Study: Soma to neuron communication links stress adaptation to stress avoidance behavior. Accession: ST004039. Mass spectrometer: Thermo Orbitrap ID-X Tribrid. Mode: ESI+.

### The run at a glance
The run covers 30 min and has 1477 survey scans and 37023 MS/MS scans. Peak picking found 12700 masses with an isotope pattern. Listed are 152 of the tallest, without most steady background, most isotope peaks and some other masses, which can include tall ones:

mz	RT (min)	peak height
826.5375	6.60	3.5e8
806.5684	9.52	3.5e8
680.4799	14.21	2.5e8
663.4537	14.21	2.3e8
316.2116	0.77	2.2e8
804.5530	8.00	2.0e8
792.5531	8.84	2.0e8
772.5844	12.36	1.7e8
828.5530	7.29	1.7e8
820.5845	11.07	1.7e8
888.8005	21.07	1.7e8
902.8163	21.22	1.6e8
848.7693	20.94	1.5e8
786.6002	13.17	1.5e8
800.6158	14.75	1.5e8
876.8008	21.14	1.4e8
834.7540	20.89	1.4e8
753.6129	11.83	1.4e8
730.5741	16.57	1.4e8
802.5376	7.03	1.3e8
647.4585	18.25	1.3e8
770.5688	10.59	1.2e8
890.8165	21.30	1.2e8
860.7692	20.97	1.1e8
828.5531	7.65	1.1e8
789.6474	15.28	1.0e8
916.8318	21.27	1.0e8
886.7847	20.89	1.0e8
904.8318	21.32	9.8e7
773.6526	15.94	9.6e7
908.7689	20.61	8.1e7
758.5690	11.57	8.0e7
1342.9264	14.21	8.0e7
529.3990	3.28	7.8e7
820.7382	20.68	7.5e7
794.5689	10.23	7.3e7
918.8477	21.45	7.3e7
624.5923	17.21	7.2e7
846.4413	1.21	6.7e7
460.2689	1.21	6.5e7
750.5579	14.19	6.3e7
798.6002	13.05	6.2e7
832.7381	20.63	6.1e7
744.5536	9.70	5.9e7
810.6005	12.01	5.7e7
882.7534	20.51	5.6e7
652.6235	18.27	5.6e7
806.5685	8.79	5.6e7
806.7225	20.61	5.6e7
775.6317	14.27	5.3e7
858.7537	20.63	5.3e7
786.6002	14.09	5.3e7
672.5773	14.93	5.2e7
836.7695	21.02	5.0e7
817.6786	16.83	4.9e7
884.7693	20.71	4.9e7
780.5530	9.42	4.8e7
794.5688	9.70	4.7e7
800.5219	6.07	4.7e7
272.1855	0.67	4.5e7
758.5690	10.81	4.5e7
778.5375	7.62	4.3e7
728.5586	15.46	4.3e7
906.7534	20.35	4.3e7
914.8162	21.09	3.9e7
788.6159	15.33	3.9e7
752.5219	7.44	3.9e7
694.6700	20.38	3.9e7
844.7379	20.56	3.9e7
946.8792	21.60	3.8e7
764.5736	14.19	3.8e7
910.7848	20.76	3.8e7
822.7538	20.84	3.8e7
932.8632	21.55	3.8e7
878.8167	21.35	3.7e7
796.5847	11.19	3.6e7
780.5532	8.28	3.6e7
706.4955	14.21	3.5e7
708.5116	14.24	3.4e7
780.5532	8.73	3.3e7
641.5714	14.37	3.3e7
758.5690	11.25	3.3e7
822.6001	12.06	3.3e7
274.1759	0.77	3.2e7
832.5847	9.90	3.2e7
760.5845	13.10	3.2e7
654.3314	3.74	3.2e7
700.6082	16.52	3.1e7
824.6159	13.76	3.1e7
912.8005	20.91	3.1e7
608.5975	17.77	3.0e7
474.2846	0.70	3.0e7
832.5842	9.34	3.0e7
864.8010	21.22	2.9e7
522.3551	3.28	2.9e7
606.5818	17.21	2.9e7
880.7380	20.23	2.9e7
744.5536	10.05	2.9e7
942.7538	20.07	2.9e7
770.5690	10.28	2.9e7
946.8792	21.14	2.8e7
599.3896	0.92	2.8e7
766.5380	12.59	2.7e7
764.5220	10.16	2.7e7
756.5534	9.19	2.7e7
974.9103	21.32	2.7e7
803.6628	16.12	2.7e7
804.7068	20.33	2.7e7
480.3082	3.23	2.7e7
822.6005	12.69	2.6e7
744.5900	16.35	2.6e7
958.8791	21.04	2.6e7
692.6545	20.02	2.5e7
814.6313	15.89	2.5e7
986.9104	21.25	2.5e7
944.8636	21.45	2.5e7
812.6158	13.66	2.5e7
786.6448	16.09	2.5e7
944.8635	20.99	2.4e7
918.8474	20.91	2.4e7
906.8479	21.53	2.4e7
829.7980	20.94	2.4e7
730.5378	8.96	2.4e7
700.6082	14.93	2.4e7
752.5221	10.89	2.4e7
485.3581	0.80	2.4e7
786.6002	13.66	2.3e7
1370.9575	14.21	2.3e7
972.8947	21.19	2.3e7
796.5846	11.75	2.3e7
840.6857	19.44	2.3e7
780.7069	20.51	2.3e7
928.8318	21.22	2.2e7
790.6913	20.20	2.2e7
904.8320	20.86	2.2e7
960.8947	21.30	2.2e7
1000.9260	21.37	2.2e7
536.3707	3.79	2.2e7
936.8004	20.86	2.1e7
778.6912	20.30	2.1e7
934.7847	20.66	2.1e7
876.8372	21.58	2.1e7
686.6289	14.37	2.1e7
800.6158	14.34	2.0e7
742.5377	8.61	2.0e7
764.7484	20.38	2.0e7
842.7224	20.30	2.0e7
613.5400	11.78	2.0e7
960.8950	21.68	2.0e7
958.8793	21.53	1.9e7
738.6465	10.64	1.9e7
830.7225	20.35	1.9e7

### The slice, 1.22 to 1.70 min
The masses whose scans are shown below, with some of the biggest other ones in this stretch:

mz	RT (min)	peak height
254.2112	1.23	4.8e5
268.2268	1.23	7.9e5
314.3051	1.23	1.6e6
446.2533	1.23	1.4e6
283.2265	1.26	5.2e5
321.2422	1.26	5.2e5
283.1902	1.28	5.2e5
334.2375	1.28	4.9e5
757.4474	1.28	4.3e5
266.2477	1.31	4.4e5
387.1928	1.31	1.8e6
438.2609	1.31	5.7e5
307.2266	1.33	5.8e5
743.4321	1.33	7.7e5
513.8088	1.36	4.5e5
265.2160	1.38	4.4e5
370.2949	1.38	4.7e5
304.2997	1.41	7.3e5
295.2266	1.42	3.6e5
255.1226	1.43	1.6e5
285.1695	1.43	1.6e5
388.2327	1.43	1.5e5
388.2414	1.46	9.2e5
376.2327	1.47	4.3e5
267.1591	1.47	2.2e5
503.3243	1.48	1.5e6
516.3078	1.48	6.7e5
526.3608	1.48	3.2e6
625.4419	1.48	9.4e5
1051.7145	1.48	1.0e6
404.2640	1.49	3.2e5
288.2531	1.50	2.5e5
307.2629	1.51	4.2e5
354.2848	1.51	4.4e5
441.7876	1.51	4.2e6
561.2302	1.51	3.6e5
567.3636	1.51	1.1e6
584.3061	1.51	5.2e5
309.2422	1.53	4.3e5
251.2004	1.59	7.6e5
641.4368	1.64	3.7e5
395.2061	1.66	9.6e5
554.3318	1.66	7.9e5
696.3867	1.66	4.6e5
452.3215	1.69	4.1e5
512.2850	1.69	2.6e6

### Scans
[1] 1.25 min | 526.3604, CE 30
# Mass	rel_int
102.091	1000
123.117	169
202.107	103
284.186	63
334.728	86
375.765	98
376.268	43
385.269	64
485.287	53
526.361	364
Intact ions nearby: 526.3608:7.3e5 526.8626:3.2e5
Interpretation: By mass alone: 123.117 C9H15+, 102.091 C5H12NO+. No confident formula. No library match.

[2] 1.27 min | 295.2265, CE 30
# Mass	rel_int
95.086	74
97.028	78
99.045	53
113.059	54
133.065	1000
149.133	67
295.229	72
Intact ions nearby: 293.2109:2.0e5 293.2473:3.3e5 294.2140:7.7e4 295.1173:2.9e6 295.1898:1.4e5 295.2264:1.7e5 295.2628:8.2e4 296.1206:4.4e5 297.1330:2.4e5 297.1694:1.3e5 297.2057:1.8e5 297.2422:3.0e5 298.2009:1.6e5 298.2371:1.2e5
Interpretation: Ion C18H31O3+, likely [M+H]+ of C18H30O3; structure open. The spectrum may be mixed.
Assigned peaks: 95.086 = C7H11+ | 97.028 = C5H5O2+ (C13H26O lost) | 99.045 = C5H7O2+ (C13H24O lost) | 113.059 = C6H9O2+ (C12H22O lost) | 133.065 = C9H9O+ | 149.133 = C11H17+ (C7H14O3 lost) | 295.229 = C18H31O3+ (precursor)

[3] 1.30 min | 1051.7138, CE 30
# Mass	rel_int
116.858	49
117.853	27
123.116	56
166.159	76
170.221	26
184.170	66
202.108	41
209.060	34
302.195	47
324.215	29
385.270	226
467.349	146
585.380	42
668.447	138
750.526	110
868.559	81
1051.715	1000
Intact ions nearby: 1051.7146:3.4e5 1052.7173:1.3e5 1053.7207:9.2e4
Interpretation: By mass alone: 166.159 C11H20N+, 123.116 C9H15+. No confident formula. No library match.

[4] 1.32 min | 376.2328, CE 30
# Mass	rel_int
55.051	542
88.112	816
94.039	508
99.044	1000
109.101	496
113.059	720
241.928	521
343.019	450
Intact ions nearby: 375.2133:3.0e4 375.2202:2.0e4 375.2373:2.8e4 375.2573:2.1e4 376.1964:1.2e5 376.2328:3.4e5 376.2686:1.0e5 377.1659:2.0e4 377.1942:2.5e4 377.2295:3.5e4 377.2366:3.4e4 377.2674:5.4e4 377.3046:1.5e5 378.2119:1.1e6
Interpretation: Ion formula probably C18H34NO7+. A better scan would help confirm this.
Assigned peaks: 88.112 = C5H14N+ | 99.044 = C5H7O2+ | 109.101 = C8H13+ | 113.059 = C6H9O2+

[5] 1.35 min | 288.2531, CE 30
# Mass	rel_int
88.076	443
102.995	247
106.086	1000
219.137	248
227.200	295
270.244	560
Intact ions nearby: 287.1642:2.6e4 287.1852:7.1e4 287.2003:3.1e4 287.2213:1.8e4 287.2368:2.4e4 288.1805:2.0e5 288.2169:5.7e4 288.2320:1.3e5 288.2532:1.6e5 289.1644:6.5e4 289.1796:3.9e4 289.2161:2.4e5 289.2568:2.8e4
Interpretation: [M+H]+ of C16H33NO3: Lauryl diethanolamide, CCCCCCCCCCCC(=O)N(CCO)CCO, or an isomer much like it. Likely class: Fatty Acyls.
Assigned peaks: 88.076 = C4H10NO+ | 106.086 = C4H12NO2+ (C12H22O lost) | 227.200 = C14H27O2+ (C2H7NO lost)
Candidates for C16H33NO3 [M+H]+, with the chance of each: Lauryl diethanolamide, CCCCCCCCCCCC(=O)N(CCO)CCO 15% | other 85%

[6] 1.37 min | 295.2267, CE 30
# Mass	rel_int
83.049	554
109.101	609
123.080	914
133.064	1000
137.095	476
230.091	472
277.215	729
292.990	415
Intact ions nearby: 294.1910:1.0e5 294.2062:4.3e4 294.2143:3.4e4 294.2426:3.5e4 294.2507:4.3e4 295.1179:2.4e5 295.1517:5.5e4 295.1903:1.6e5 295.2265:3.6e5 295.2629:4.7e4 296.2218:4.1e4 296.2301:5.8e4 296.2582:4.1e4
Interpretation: Ion C18H31O3+, likely [M+H]+ of C18H30O3; structure open. The spectrum may be mixed.
Assigned peaks: 83.049 = C5H7O+ | 109.101 = C8H13+ (C10H18O3 lost) | 123.080 = C8H11O+ (C10H20O2 lost) | 133.064 = C9H9O+ | 137.095 = C9H13O+ (C9H18O2 lost) | 277.215 = C18H29O2+ (H2O lost)

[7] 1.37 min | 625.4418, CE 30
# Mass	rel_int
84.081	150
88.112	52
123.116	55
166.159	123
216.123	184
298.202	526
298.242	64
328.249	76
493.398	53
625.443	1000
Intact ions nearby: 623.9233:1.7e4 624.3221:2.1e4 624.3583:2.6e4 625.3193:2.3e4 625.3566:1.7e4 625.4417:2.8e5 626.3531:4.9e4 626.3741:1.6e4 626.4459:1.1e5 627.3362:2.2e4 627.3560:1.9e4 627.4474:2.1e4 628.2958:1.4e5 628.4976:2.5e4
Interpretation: Mass differences fit C5H8O4 to 493.398. By mass alone: 166.159 C11H20N+, 123.116 C9H15+, 88.112 C5H14N+, 84.081 C5H10N+. No confident formula. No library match.

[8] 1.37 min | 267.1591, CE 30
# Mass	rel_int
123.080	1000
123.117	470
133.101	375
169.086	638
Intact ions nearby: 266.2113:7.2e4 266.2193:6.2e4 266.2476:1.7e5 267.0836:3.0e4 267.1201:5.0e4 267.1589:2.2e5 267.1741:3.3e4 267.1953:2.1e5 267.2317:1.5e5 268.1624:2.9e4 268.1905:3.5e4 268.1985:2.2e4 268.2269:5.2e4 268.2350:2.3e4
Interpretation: The ion is C15H23O4+.
Assigned peaks: 123.080 = C8H11O+ (C7H12O3 lost) | 123.117 = C9H15+ (C6H8O4 lost) | 133.101 = C10H13+ (C5H10O4 lost) | 169.086 = C9H13O3+ (C6H10O lost)

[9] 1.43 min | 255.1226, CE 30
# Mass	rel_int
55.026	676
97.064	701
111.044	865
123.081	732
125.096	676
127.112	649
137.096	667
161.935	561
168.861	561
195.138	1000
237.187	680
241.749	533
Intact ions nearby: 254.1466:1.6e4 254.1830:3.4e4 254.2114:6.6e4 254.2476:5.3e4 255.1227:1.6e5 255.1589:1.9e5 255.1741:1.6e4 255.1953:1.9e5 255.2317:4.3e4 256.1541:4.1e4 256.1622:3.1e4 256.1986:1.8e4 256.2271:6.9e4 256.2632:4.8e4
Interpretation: Ion formula probably C13H19O5+. A better scan would help confirm this. The spectrum may be mixed.
Assigned peaks: 97.064 = C6H9O+ (C7H10O4 lost) | 111.044 = C6H7O2+ (C7H12O3 lost) | 123.081 = C8H11O+ (C5H8O4 lost) | 125.096 = C8H13O+ (C5H6O4 lost) | 127.112 = C8H15O+ (C5H4O4 lost) | 137.096 = C9H13O+ (C4H6O4 lost)

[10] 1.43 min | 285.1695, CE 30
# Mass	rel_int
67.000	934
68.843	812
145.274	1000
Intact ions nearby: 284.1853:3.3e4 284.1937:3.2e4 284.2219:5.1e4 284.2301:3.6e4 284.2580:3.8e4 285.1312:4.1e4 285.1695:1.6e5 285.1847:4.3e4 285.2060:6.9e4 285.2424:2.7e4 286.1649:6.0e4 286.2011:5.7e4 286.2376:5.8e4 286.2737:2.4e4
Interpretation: Ion formula probably C15H25O5+. A better scan would help confirm this. Some main peaks are unassigned, so the spectrum may be mixed. The spectrum may be mixed.

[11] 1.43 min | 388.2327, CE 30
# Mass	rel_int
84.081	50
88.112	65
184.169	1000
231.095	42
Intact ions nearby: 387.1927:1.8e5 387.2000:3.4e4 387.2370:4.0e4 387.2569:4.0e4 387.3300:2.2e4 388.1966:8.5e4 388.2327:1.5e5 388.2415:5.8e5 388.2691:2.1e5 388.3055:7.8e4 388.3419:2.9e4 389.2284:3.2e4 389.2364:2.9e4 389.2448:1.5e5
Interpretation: Ion formula probably C19H34NO7+. A better scan would help confirm this. The spectrum may be mixed.
Assigned peaks: 84.081 = C5H10N+ | 88.112 = C5H14N+ | 184.169 = C11H22NO+

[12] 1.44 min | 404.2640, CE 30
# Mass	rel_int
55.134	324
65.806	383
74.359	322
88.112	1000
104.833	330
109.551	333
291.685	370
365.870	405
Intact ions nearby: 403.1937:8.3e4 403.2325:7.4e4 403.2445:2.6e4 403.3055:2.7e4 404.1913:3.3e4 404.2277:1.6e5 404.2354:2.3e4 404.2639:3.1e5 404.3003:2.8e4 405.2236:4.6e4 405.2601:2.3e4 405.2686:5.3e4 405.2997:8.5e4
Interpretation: Ion formula probably C20H38NO7+. A better scan would help confirm this. Some main peaks are unassigned, so the spectrum may be mixed.

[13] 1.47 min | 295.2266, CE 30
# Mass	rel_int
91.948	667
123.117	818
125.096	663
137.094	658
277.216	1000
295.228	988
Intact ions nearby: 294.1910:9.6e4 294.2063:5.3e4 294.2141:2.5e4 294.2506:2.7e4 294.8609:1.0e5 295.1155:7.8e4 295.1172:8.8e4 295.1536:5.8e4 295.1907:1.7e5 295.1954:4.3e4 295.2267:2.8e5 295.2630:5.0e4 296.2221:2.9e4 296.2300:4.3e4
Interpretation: Ion formula probably C18H31O3+. The spectrum may be mixed.
Assigned peaks: 123.117 = C9H15+ (C9H16O3 lost) | 125.096 = C8H13O+ (C10H18O2 lost) | 277.216 = C18H29O2+ (H2O lost) | 295.228 = C18H31O3+ (precursor)

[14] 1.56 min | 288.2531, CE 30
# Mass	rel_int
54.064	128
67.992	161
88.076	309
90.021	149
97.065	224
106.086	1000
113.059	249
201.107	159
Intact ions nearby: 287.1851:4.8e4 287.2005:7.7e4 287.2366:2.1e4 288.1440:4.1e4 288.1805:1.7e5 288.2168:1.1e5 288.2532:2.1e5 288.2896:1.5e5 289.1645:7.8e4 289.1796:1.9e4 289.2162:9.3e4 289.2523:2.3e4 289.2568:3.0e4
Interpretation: Tentatively Lauryl diethanolamide, CCCCCCCCCCCC(=O)N(CCO)CCO or a related isomer (C16H33NO3, [M+H]+). Likely class: Fatty Acyls. The spectrum may be mixed.
Assigned peaks: 88.076 = C4H10NO+ | 97.065 = C6H9O+ | 106.086 = C4H12NO2+ (C12H22O lost) | 113.059 = C6H9O2+

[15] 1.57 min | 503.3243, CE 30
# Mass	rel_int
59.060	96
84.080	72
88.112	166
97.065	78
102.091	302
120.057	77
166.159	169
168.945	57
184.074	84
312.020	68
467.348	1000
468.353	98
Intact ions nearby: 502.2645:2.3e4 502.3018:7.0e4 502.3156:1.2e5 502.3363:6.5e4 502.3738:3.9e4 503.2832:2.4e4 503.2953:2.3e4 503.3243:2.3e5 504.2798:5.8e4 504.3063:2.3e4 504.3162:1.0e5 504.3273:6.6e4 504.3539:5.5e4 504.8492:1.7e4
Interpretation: Mass differences fit HCl to 467.348. By mass alone: 166.159 C11H20N+, 102.091 C5H12NO+, 97.065 C6H9O+, 88.112 C5H14N+, 84.080 C5H10N+, 59.060 C2H7N2+. Formula candidates: C26H48ClN2O5+, score 0.09. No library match.

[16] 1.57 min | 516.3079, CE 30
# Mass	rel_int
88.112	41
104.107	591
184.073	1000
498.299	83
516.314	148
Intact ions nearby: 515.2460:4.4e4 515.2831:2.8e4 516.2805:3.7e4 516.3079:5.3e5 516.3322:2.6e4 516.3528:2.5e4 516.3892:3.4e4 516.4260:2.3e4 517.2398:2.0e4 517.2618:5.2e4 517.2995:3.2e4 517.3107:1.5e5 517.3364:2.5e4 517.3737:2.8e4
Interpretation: LPC 18:4, C26H46NO7P, [M+H]+; lysophosphatidylcholine by its class-specific fragments.
Assigned peaks: 88.112 = C5H14N+ | 104.107 = C5H14NO+ | 184.073 = C5H15NO4P+

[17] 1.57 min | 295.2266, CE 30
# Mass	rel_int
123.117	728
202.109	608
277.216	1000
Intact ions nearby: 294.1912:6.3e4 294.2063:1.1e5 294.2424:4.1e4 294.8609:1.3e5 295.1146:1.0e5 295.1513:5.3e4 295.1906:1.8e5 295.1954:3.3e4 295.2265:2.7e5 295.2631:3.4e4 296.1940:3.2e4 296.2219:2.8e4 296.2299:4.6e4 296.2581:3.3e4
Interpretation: The ion is C18H31O3+. The spectrum may be mixed.
Assigned peaks: 123.117 = C9H15+ (C9H16O3 lost) | 277.216 = C18H29O2+ (H2O lost)

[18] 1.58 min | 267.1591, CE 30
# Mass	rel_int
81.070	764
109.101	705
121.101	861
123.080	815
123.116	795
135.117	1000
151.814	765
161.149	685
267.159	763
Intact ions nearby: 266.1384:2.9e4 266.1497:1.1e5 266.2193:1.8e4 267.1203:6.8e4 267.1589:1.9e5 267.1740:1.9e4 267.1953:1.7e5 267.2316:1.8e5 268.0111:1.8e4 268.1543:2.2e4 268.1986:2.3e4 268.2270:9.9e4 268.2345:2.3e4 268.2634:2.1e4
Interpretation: The ion is C15H23O4+.
Assigned peaks: 81.070 = C6H9+ (C9H14O4 lost) | 109.101 = C8H13+ (C7H10O4 lost) | 121.101 = C9H13+ (C6H10O4 lost) | 123.080 = C8H11O+ (C7H12O3 lost) | 123.116 = C9H15+ (C6H8O4 lost) | 135.117 = C10H15+ (C5H8O4 lost) | 267.159 = C15H23O4+ (precursor)

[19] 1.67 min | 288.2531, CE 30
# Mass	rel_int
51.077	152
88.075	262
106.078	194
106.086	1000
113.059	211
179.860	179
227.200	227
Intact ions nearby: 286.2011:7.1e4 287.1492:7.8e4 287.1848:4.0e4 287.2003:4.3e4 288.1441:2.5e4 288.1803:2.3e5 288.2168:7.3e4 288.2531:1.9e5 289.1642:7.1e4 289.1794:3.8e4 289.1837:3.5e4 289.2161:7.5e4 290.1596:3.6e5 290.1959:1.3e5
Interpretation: [M+H]+ of C16H33NO3: Lauryl diethanolamide, CCCCCCCCCCCC(=O)N(CCO)CCO, or an isomer much like it. Likely class: Fatty Acyls.
Assigned peaks: 88.075 = C4H10NO+ | 106.078 = C8H10+• | 106.086 = C4H12NO2+ (C12H22O lost) | 113.059 = C6H9O2+ | 227.200 = C14H27O2+ (C2H7NO lost)
Candidates for C16H33NO3 [M+H]+, with the chance of each: Lauryl diethanolamide, CCCCCCCCCCCC(=O)N(CCO)CCO 15% | other 85%

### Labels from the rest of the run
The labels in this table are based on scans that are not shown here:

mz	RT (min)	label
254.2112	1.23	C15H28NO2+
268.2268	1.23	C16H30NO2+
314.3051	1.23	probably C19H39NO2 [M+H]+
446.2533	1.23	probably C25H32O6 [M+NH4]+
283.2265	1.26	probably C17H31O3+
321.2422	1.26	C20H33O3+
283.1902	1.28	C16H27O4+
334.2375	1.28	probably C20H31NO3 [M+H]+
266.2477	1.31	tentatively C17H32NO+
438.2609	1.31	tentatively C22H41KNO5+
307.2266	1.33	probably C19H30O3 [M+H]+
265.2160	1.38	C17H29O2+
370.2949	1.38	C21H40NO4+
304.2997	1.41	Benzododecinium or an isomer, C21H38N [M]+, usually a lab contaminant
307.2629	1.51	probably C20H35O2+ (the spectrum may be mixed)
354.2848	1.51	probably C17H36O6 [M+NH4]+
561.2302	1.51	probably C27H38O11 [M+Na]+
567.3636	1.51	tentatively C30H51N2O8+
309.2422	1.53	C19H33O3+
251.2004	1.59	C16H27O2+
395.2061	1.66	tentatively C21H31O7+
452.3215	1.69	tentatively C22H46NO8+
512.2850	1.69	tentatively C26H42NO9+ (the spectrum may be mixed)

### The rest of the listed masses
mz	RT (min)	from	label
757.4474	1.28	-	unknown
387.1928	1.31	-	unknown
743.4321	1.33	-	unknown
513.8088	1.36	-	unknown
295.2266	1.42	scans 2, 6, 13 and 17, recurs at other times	probably C18H30O3 [M+H]+ (the spectrum may be mixed) (perhaps background, or a peak's tail)
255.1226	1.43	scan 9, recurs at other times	tentatively C13H19O5+ (the spectrum may be mixed) (perhaps background, or a peak's tail)
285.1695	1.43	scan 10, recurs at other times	tentatively C15H25O5+ (the spectrum may be mixed) (perhaps background, or a peak's tail)
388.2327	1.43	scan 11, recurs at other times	tentatively C19H34NO7+ (the spectrum may be mixed) (perhaps background, or a peak's tail)
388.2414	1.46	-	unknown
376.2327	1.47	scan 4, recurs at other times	tentatively C18H34NO7+ (perhaps background, or a peak's tail)
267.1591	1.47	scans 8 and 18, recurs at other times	C15H23O4+ (perhaps background, or a peak's tail)
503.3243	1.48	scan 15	unknown
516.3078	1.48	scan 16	LPC 18:4, C26H46NO7P [M+H]+
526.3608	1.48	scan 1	unknown
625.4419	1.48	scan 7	unknown
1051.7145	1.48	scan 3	unknown
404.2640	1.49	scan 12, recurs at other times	tentatively C20H38NO7+ (the spectrum may be mixed) (perhaps background, or a peak's tail)
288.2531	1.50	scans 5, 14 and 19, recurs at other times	Lauryl diethanolamide or an isomer, C16H33NO3 [M+H]+, usually a lab contaminant (perhaps background, or a peak's tail)
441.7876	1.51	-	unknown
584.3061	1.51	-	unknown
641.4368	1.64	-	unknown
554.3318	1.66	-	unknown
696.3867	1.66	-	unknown